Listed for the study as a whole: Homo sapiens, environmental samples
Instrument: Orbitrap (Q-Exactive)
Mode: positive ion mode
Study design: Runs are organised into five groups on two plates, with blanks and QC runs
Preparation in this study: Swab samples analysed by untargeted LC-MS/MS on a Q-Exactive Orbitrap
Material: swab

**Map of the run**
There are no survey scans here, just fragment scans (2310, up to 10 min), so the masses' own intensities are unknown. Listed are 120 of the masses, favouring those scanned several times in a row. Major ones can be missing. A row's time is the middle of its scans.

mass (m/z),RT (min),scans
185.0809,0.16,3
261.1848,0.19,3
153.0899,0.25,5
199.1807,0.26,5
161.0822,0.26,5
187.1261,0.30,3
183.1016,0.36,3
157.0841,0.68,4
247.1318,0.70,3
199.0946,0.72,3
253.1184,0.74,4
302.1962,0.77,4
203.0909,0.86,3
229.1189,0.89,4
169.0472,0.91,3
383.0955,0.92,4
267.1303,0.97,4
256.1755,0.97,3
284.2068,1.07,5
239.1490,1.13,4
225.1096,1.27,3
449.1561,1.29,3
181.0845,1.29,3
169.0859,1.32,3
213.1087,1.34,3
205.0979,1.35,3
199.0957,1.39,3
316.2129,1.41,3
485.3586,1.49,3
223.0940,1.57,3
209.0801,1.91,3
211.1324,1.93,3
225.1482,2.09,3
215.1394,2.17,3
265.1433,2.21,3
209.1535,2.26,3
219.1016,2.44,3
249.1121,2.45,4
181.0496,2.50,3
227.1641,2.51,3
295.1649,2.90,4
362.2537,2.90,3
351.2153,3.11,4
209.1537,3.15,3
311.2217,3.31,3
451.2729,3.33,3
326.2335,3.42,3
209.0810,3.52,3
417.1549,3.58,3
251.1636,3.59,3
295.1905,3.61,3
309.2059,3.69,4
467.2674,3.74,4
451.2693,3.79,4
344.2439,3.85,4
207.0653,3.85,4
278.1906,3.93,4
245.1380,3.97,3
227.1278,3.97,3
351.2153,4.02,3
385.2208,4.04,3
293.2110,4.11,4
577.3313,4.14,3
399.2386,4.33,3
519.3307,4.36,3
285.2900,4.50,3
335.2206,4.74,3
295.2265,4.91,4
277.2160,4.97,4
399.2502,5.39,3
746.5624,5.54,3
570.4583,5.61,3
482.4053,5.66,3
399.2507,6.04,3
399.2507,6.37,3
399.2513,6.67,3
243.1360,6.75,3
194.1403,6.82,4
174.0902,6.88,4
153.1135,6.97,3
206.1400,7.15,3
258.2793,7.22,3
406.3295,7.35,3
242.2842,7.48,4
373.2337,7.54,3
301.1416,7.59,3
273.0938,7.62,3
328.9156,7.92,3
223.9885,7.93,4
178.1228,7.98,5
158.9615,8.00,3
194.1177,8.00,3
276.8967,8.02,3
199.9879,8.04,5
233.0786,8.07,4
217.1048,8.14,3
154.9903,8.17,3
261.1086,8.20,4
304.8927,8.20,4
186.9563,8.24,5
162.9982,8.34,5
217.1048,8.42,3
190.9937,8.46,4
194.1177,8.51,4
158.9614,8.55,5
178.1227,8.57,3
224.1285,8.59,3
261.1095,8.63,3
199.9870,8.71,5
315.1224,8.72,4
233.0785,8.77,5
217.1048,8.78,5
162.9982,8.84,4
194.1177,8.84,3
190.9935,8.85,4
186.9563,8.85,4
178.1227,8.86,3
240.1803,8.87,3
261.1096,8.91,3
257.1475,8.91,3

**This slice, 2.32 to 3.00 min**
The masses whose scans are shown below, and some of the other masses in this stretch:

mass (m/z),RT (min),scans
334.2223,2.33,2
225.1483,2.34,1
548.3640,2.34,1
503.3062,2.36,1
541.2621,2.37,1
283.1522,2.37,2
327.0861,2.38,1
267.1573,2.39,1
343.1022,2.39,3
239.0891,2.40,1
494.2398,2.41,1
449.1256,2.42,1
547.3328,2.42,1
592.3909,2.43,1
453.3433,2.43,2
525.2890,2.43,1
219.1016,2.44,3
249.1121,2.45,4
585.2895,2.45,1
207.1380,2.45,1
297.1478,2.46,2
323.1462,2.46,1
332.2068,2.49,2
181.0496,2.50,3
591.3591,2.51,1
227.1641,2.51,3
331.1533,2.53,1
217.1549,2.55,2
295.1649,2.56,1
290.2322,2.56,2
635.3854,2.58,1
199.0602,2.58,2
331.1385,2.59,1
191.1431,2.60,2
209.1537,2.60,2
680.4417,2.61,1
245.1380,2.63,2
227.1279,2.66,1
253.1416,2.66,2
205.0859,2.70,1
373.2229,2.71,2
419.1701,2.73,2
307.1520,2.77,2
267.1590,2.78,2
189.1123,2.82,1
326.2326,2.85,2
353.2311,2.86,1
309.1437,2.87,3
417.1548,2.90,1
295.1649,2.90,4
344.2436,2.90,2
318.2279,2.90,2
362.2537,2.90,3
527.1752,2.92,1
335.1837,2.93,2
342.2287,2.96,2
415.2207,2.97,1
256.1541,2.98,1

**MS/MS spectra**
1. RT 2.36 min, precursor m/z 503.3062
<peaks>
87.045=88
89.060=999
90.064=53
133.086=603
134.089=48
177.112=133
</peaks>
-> Level 2: undecaethylene glycol | C22H46O12 | [M+H]+ | OCCOCCOCCOCCOCCOCCOCCOCCOCCOCCOCCO.
Fragment ions:
87.045: C4H7O2+
89.060: C4H9O2+ (*CCOCCO)
133.086: C6H13O3+ (*CCOCCOCCO)
177.112: C8H17O4+ (*CCOCCOCCOCCO)

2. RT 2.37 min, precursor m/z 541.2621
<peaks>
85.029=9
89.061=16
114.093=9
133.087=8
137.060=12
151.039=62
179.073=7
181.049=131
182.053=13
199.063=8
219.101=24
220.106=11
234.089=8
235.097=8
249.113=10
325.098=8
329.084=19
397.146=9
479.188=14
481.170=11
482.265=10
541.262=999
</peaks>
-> Comes out with scan 1, and together they fit one molecule, C22H46O12, as [M+H]+ there and [M+K]+ here. [M+K]+ of C22H46O12, probably undecaethylene glycol, OCCOCCOCCOCCOCCOCCOCCOCCOCCOCCOCCO. (p = 0.84). Likely class: Organooxygen compounds. This ion alone may not settle the call.
Fragment ions:
85.029: C4H5O2+
137.060: C8H9O2+
151.039: C8H7O3+
181.049: C9H9O4+
219.101: C13H15O3+
235.097: C13H15O4+
249.113: C14H17O4+
479.188: C19H36KO11+
541.262: C22H46KO12+ precursor

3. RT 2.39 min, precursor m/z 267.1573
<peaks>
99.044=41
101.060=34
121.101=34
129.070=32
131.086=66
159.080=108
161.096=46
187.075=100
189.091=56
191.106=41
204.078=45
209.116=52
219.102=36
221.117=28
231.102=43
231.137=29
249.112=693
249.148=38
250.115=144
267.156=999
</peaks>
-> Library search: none. No confident formula. Small ions: 131.086 C10H11+, 99.044 C5H7O2+.

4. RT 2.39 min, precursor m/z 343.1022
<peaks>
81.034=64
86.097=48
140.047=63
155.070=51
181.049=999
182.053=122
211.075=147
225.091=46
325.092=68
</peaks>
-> [M+H-H2O]+ of C15H20O10; a weak lead is COc1cc(C(=O)OCC2OC(O)C(O)C(O)C2O)cc(OC)c1O or something close to it. (p = 0.52).
Possible structures for C15H20O10 [M+H-H2O]+ (probability):
0.38 COc1cc(C(=O)OCC2OC(O)C(O)C(O)C2O)cc(OC)c1O
0.06 Benzoic acid + 1O, 2MeO, O-Hex, COc1cc(C(=O)OC2OC(CO)C(O)C(O)C2O)cc(OC)c1O
0.56 not listed
Fragment ions:
81.034: C5H5O+
155.070: C8H11O3+
181.049: C9H9O4+
211.075: C14H11O2+
325.092: C15H17O8+ (H2O lost)

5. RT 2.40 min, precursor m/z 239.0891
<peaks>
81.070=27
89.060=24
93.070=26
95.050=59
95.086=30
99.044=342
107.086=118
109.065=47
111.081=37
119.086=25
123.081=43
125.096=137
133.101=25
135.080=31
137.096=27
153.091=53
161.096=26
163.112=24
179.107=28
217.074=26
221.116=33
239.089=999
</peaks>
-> Likely formula C10H16O5 ([M+Na]+, ion C10H16NaO5+). (p = 0.85).
Fragment ions:
81.070: C6H9+
89.060: C4H9O2+
93.070: C7H9+
95.050: C6H7O+
95.086: C7H11+
99.044: C5H7O2+
107.086: C8H11+
109.065: C7H9O+
111.081: C7H11O+
119.086: C9H11+
135.080: C9H11O+
137.096: C9H13O+
153.091: C9H13O2+ (CH3NaO3 lost)
239.089: C10H16NaO5+ precursor

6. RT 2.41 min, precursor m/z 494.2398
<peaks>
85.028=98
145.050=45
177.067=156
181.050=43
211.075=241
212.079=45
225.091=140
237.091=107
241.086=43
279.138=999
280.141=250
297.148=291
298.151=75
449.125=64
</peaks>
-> Likely formula C25H32O9 ([M+NH4]+, ion C25H36NO9+). Much of the strong signal is not assigned to this ion.

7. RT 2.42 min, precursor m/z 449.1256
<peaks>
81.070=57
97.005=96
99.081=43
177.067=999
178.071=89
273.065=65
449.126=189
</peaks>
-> Tentatively CCC1(COP(C)(=O)OCC2(CC)COP(C)(=O)OC2)COP(C)(=O)OC1 (C15H31O9P3, [M+H]+). (p = 0.67). Likely class: Organic phosphonic acids and derivatives.
Possible structures for C15H31O9P3 [M+H]+ (probability):
0.67 CCC1(COP(C)(=O)OCC2(CC)COP(C)(=O)OC2)COP(C)(=O)OC1
0.33 not listed
Fragment ions:
81.070: C6H9+
97.005: CH6O3P+
99.081: C6H11O+
177.067: C7H14O3P+
273.065: C8H19O6P2+
449.126: C15H32O9P3+ precursor

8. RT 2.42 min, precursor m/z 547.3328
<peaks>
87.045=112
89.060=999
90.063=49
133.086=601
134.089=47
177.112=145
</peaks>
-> [M+H]+ of C24H50O13, probably dodecaethylene glycol, OCCOCCOCCOCCOCCOCCOCCOCCOCCOCCOCCOCCO. (p = 0.84). Likely class: Organooxygen compounds.
Possible structures for C24H50O13 [M+H]+ (probability):
0.84 dodecaethylene glycol, OCCOCCOCCOCCOCCOCCOCCOCCOCCOCCOCCOCCO
0.16 not listed
Fragment ions:
87.045: C4H7O2+
89.060: C4H9O2+ (*CCOCCO)
133.086: C6H13O3+ (*CCOCCOCCO)
177.112: C8H17O4+ (*CCOCCOCCOCCO)

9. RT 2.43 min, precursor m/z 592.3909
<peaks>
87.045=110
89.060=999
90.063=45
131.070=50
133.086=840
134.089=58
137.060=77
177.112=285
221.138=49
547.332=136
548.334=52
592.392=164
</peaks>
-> Likely formula C26H54O13 ([M+NH4]+, ion C26H58NO13+). (p = 0.77). Likely class: Organooxygen compounds.
Possible structures for C26H54O13 [M+NH4]+ (probability):
0.43 CCOCCOCCOCCOCCOCCOCCOCCOCCOCCOCCOCCOCCO
0.05 OCCOCCOCCOCCOCCOCCCCOCCOCCOCCOCCOCCOCCO
0.52 not listed
Fragment ions:
87.045: C4H7O2+
89.060: C4H9O2+
131.070: C6H11O3+
133.086: C6H13O3+
137.060: C8H9O2+
177.112: C8H17O4+
221.138: C10H21O5+
547.332: C24H51O13+ (C2H7N lost)
592.392: C26H58NO13+ precursor

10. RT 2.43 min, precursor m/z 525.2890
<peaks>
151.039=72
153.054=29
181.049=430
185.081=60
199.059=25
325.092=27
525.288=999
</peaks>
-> Elutes with scan 1, and the two masses fit one molecule, C22H46O12, as [M+H]+ there and [M+Na]+ here. [M+Na]+ of C22H46O12, probably undecaethylene glycol, OCCOCCOCCOCCOCCOCCOCCOCCOCCOCCOCCO. This ion alone may not settle the call. (p = 0.72).
Fragment ions:
151.039: C8H7O3+
153.054: C8H9O3+
181.049: C9H9O4+
185.081: C9H13O4+
525.288: C22H46NaO12+ precursor

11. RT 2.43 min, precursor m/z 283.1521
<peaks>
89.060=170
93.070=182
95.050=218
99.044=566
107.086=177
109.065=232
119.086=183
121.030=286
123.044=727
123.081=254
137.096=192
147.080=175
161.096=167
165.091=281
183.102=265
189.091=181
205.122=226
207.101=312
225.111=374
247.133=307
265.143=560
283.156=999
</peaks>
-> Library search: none. No confident formula. Losses from the precursor: H2O to 265.143, 2 H2O to 247.133. Small ions: 137.096 C9H13O+, 119.086 C9H11+, 107.086 C8H11+, 99.044 C5H7O2+, 93.070 C7H9+, 89.060 C4H9O2+. Often a marker: 89.060 (polyethylene glycol unit); isomers are possible.

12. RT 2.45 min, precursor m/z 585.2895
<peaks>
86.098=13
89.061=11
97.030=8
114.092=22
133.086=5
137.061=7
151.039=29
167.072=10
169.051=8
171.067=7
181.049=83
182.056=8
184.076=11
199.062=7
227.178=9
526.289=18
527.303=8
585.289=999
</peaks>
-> Elutes with scan 8, and the two masses fit one molecule, C24H50O13, as [M+H]+ there and [M+K]+ here. Without that clue: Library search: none. No confident formula. Small ions: 133.086 C6H13O3+, 114.092 C6H12NO+.

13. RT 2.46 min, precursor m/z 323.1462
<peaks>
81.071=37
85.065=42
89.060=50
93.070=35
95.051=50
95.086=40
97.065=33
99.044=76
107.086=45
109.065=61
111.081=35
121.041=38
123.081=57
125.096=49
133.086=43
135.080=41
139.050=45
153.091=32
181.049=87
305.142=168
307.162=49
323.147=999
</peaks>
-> Likely formula C15H24O6 ([M+Na]+, ion C15H24NaO6+). (p = 0.84).
Fragment ions:
85.065: C5H9O+
89.060: C4H9O2+
93.070: C7H9+
95.086: C7H11+
97.065: C6H9O+
99.044: C5H7O2+
107.086: C8H11+
109.065: C7H9O+
111.081: C7H11O+
133.086: C6H13O3+
135.080: C9H11O+
153.091: C9H13O2+
181.049: C9H9O4+
323.147: C15H24NaO6+ precursor

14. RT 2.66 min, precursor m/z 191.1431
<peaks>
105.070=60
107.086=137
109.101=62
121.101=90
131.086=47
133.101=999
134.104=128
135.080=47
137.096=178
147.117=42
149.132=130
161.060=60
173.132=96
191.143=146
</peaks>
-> Ion formula C13H19O+; adduct and structure open. (p = 1.00).
Fragment ions:
105.070: C8H9+ (C5H10O lost)
107.086: C8H11+ (C5H8O lost)
109.101: C8H13+ (C5H6O lost)
121.101: C9H13+ (C4H6O lost)
131.086: C10H11+ (C3H8O lost)
133.101: C10H13+ (C3H6O lost)
135.080: C9H11O+ (C4H8 lost)
137.096: C9H13O+ (C4H6 lost)
147.117: C11H15+ (C2H4O lost)
149.132: C11H17+ (C2H2O lost)
173.132: C13H17+ (H2O lost)
191.143: C13H19O+ precursor

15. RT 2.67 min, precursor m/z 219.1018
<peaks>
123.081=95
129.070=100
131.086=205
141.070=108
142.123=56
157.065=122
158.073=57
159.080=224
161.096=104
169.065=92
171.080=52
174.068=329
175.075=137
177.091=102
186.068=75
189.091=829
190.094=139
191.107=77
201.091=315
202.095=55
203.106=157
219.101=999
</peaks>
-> Ion formula C13H15O3+; adduct and structure open. (p = 1.00).
Fragment ions:
129.070: C10H9+ (C3H6O3 lost)
131.086: C10H11+ (C3H4O3 lost)
141.070: C11H9+ (C2H6O3 lost)
157.065: C11H9O+ (C2H6O2 lost)
159.080: C11H11O+ (C2H4O2 lost)
161.096: C11H13O+ (C2H2O2 lost)
169.065: C12H9O+
171.080: C12H11O+ (CH4O2 lost)
174.068: C11H10O2+•
175.075: C11H11O2+ (C2H4O lost)
177.091: C11H13O2+ (C2H2O lost)
189.091: C12H13O2+ (CH2O lost)
191.107: C12H15O2+ (CO lost)
201.091: C13H13O2+ (H2O lost)
219.101: C13H15O3+ precursor

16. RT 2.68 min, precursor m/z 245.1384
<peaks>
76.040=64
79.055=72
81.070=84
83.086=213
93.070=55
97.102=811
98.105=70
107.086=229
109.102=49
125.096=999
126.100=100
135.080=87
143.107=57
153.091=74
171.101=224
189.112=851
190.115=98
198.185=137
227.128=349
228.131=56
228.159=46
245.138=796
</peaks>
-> Ion formula C12H21O5+; adduct and structure open. (p = 0.99).
Fragment ions:
79.055: C6H7+
81.070: C6H9+
83.086: C6H11+
93.070: C7H9+
97.102: C7H13+
107.086: C8H11+
109.102: C8H13+
135.080: C9H11O+
143.107: C8H15O2+
153.091: C9H13O2+ (C3H8O3 lost)
171.101: C9H15O3+ (C3H6O2 lost)
189.112: C9H17O4+ (C3H4O lost)
227.128: C12H19O4+ (H2O lost)
245.138: C12H21O5+ precursor

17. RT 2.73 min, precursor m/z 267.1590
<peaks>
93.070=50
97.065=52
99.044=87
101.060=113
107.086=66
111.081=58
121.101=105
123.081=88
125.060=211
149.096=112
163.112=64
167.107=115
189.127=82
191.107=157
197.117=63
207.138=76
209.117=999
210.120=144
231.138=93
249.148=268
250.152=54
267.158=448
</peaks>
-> Ion formula C15H23O4+; adduct and structure open. (p = 1.00).
Fragment ions:
93.070: C7H9+
97.065: C6H9O+
99.044: C5H7O2+
101.060: C5H9O2+
107.086: C8H11+
111.081: C7H11O+
121.101: C9H13+
125.060: C7H9O2+
149.096: C10H13O+
163.112: C11H15O+
167.107: C10H15O2+
189.127: C13H17O+ (C2H6O3 lost)
191.107: C12H15O2+ (C3H8O2 lost)
197.117: C11H17O3+ (C4H6O lost)
207.138: C13H19O2+ (C2H4O2 lost)
209.117: C12H17O3+ (C3H6O lost)
231.138: C15H19O2+ (2 H2O lost)
249.148: C15H21O3+ (H2O lost)
267.158: C15H23O4+ precursor

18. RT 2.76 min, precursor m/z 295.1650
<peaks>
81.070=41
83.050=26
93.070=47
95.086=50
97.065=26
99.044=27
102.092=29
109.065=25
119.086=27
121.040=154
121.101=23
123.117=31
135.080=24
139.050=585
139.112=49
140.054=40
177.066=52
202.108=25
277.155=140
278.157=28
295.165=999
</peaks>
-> Likely formula C15H22N2O4 ([M+H]+, ion C15H23N2O4+). (p = 0.75).
Fragment ions:
81.070: C6H9+
83.050: C5H7O+
93.070: C7H9+
95.086: C7H11+
97.065: C6H9O+
99.044: C5H7O2+
102.092: C5H12NO+
109.065: C7H9O+
119.086: C9H11+
121.040: C6H5N2O+
121.101: C9H13+
123.117: C9H15+
135.080: C9H11O+
139.050: C6H7N2O2+
139.112: C9H15O+
177.066: C9H9N2O2+
202.108: C9H16NO4+ (C6H7N lost)
277.155: C15H21N2O3+ (H2O lost)
295.165: C15H23N2O4+ precursor

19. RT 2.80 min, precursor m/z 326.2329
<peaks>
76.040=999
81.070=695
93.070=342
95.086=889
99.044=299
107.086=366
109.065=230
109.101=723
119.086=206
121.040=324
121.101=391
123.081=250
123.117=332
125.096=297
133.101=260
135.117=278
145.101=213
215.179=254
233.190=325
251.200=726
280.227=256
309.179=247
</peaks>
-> Ion formula C18H32NO4+; adduct and structure open. (p = 0.99). Likely class: Carboxylic acids and derivatives.
Fragment ions:
76.040: C2H6NO2+
81.070: C6H9+
93.070: C7H9+
95.086: C7H11+
99.044: C5H7O2+
107.086: C8H11+
109.065: C7H9O+
109.101: C8H13+
119.086: C9H11+
121.101: C9H13+
123.117: C9H15+
133.101: C10H13+
135.117: C10H15+
145.101: C11H13+
215.179: C16H23+
233.190: C16H25O+ (C2H7NO3 lost)
251.200: C16H27O2+ (C2H5NO2 lost)
280.227: C17H30NO2+ (CH2O2 lost)

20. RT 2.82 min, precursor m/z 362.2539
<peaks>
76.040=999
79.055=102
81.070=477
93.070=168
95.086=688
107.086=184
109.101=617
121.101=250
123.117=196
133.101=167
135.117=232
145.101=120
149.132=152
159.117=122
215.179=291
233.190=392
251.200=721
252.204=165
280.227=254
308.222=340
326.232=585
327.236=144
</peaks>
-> Likely formula C18H35NO6 ([M+H]+, ion C18H36NO6+). (p = 0.99). Likely class: Carboxylic acids and derivatives.
Possible structures for C18H35NO6 [M+H]+ (probability):
0.16 O=C(O)CNC(=O)CCCCCCCC(O)C(O)CCCCCCO (in silico)
0.84 not listed
Fragment ions:
76.040: C2H6NO2+
79.055: C6H7+
81.070: C6H9+
93.070: C7H9+
95.086: C7H11+
107.086: C8H11+
109.101: C8H13+
121.101: C9H13+
123.117: C9H15+
133.101: C10H13+
135.117: C10H15+
145.101: C11H13+
149.132: C11H17+
159.117: C12H15+
215.179: C16H23+
233.190: C16H25O+
251.200: C16H27O2+
280.227: C17H30NO2+
308.222: C18H30NO3+ (3 H2O lost)
326.232: C18H32NO4+ (2 H2O lost)

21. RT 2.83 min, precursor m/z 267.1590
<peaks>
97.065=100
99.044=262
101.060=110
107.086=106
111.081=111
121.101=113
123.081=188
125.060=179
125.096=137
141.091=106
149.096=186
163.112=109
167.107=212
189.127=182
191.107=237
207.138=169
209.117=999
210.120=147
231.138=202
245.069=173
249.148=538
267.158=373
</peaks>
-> Ion formula C15H23O4+; adduct and structure open. (p = 1.00).
Fragment ions:
97.065: C6H9O+
99.044: C5H7O2+
101.060: C5H9O2+
107.086: C8H11+
111.081: C7H11O+
121.101: C9H13+
125.060: C7H9O2+
141.091: C8H13O2+
149.096: C10H13O+
163.112: C11H15O+
167.107: C10H15O2+
189.127: C13H17O+ (C2H6O3 lost)
191.107: C12H15O2+ (C3H8O2 lost)
207.138: C13H19O2+ (C2H4O2 lost)
209.117: C12H17O3+ (C3H6O lost)
231.138: C15H19O2+ (2 H2O lost)
249.148: C15H21O3+ (H2O lost)
267.158: C15H23O4+ precursor

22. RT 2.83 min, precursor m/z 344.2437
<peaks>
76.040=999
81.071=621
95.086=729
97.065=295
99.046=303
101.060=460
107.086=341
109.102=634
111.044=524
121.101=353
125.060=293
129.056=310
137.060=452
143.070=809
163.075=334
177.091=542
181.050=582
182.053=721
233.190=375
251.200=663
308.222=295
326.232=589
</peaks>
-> Likely formula C18H33NO5 ([M+H]+, ion C18H34NO5+). (p = 0.73).
Possible structures for C18H33NO5 [M+H]+ (probability):
0.13 O=C(O)CNC(=O)CCCCCCCCC(=O)CCCCCCO (in silico)
0.87 not listed
Fragment ions:
76.040: C2H6NO2+
81.071: C6H9+
95.086: C7H11+
97.065: C6H9O+
101.060: C5H9O2+
107.086: C8H11+
109.102: C8H13+
111.044: C6H7O2+
121.101: C9H13+
125.060: C7H9O2+
137.060: C8H9O2+
143.070: C7H11O3+
163.075: C10H11O2+
177.091: C11H13O2+
181.050: C9H9O4+
233.190: C16H25O+
251.200: C16H27O2+ (C2H7NO3 lost)
308.222: C18H30NO3+ (2 H2O lost)
326.232: C18H32NO4+ (H2O lost)

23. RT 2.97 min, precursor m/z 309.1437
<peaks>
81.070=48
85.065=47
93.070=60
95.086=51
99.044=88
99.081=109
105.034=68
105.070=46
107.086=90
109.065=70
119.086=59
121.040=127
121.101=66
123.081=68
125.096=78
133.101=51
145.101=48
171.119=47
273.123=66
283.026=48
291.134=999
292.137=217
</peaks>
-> Likely formula C15H20N2O5 ([M+H]+, ion C15H21N2O5+). (p = 0.90).
Fragment ions:
81.070: C6H9+
85.065: C5H9O+
93.070: C7H9+
95.086: C7H11+
99.044: C5H7O2+
99.081: C6H11O+
105.034: C7H5O+
105.070: C8H9+
107.086: C8H11+
109.065: C7H9O+
119.086: C9H11+
121.040: C6H5N2O+
121.101: C9H13+
133.101: C10H13+
145.101: C11H13+
273.123: C15H17N2O3+ (2 H2O lost)
291.134: C15H19N2O4+ (H2O lost)

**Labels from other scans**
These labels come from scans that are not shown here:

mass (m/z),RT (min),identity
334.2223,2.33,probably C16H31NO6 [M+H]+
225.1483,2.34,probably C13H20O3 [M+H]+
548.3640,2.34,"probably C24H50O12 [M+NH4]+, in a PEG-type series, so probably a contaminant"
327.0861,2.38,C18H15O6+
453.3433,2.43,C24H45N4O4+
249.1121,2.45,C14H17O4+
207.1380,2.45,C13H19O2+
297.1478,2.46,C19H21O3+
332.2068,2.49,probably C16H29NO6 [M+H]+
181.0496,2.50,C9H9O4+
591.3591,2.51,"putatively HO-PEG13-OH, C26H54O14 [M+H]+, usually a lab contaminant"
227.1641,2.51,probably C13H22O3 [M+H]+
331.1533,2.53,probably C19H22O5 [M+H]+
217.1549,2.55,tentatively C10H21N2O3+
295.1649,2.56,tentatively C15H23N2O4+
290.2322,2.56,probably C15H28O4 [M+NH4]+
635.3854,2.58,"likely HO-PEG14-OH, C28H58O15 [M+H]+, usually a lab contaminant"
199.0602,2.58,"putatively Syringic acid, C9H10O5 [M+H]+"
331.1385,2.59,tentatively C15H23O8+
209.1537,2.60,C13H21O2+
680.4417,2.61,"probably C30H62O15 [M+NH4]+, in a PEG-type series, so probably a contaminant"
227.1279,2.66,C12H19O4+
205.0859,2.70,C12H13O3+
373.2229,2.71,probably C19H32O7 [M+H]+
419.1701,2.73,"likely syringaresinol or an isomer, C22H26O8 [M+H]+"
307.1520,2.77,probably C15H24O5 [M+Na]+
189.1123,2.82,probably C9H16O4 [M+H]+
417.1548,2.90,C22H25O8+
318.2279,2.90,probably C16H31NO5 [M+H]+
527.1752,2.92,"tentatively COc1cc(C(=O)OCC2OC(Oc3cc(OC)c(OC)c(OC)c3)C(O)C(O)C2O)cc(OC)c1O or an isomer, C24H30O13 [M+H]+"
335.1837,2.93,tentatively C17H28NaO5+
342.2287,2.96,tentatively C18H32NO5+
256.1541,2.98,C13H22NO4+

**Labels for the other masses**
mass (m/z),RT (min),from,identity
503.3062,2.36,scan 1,"putatively undecaethylene glycol, C22H46O12 [M+H]+, usually a lab contaminant"
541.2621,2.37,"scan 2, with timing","probably [M+K]+ of the molecule that gives 503.3062 (putatively undecaethylene glycol), usually a lab contaminant"
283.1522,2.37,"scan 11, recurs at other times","unassigned (perhaps background, or a peak's tail)"
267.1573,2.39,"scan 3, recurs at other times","unassigned (perhaps background, or a peak's tail)"
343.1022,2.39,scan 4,"tentatively COc1cc(C(=O)OCC2OC(O)C(O)C(O)C2O)cc(OC)c1O or an isomer, C15H20O10 [M+H-H2O]+"
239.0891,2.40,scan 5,probably C10H16O5 [M+Na]+
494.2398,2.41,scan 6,probably C25H32O9 [M+NH4]+ (the spectrum may be mixed)
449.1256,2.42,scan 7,"tentatively CCC1(COP(C)(=O)OCC2(CC)COP(C)(=O)OC2)COP(C)(=O)OC1, C15H31O9P3 [M+H]+, usually a lab contaminant"
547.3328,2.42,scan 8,"likely dodecaethylene glycol, C24H50O13 [M+H]+, usually a lab contaminant"
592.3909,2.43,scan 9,"probably C26H54O13 [M+NH4]+, in a PEG-type series, so probably a contaminant"
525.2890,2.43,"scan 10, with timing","probably [M+Na]+ of the molecule that gives 503.3062 (putatively undecaethylene glycol), usually a lab contaminant"
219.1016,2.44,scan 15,C13H15O3+
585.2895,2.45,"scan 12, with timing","probably [M+K]+ of the molecule that gives 547.3328 (likely dodecaethylene glycol), usually a lab contaminant"
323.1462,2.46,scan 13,probably C15H24O6 [M+Na]+
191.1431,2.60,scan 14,C13H19O+
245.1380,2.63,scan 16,C12H21O5+
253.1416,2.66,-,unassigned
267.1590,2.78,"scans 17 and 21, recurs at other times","C15H23O4+ (perhaps background, or a peak's tail)"
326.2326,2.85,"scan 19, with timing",probably [M+H-2H2O]+ of the molecule that gives 362.2537 (C18H35NO6)
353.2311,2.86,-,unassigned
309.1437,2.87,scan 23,probably C15H20N2O5 [M+H]+
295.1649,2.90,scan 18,probably C15H22N2O4 [M+H]+
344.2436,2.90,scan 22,probably C18H33NO5 [M+H]+
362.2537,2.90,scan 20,probably C18H35NO6 [M+H]+
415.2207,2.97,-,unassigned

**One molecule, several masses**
- At 2.36 min, 3 masses probably come from one molecule, putatively undecaethylene glycol (C22H46O12), usually a lab contaminant: 503.3062 [M+H]+, 525.2890 [M+Na]+ and 541.2621 [M+K]+.
- At 2.42 min, 2 masses probably come from one molecule, likely dodecaethylene glycol (C24H50O13), usually a lab contaminant: 547.3328 [M+H]+ and 585.2895 [M+K]+.
- At 2.90 min, 2 masses probably come from one molecule, C18H35NO6: 362.2537 [M+H]+ and 326.2326 [M+H-2H2O]+.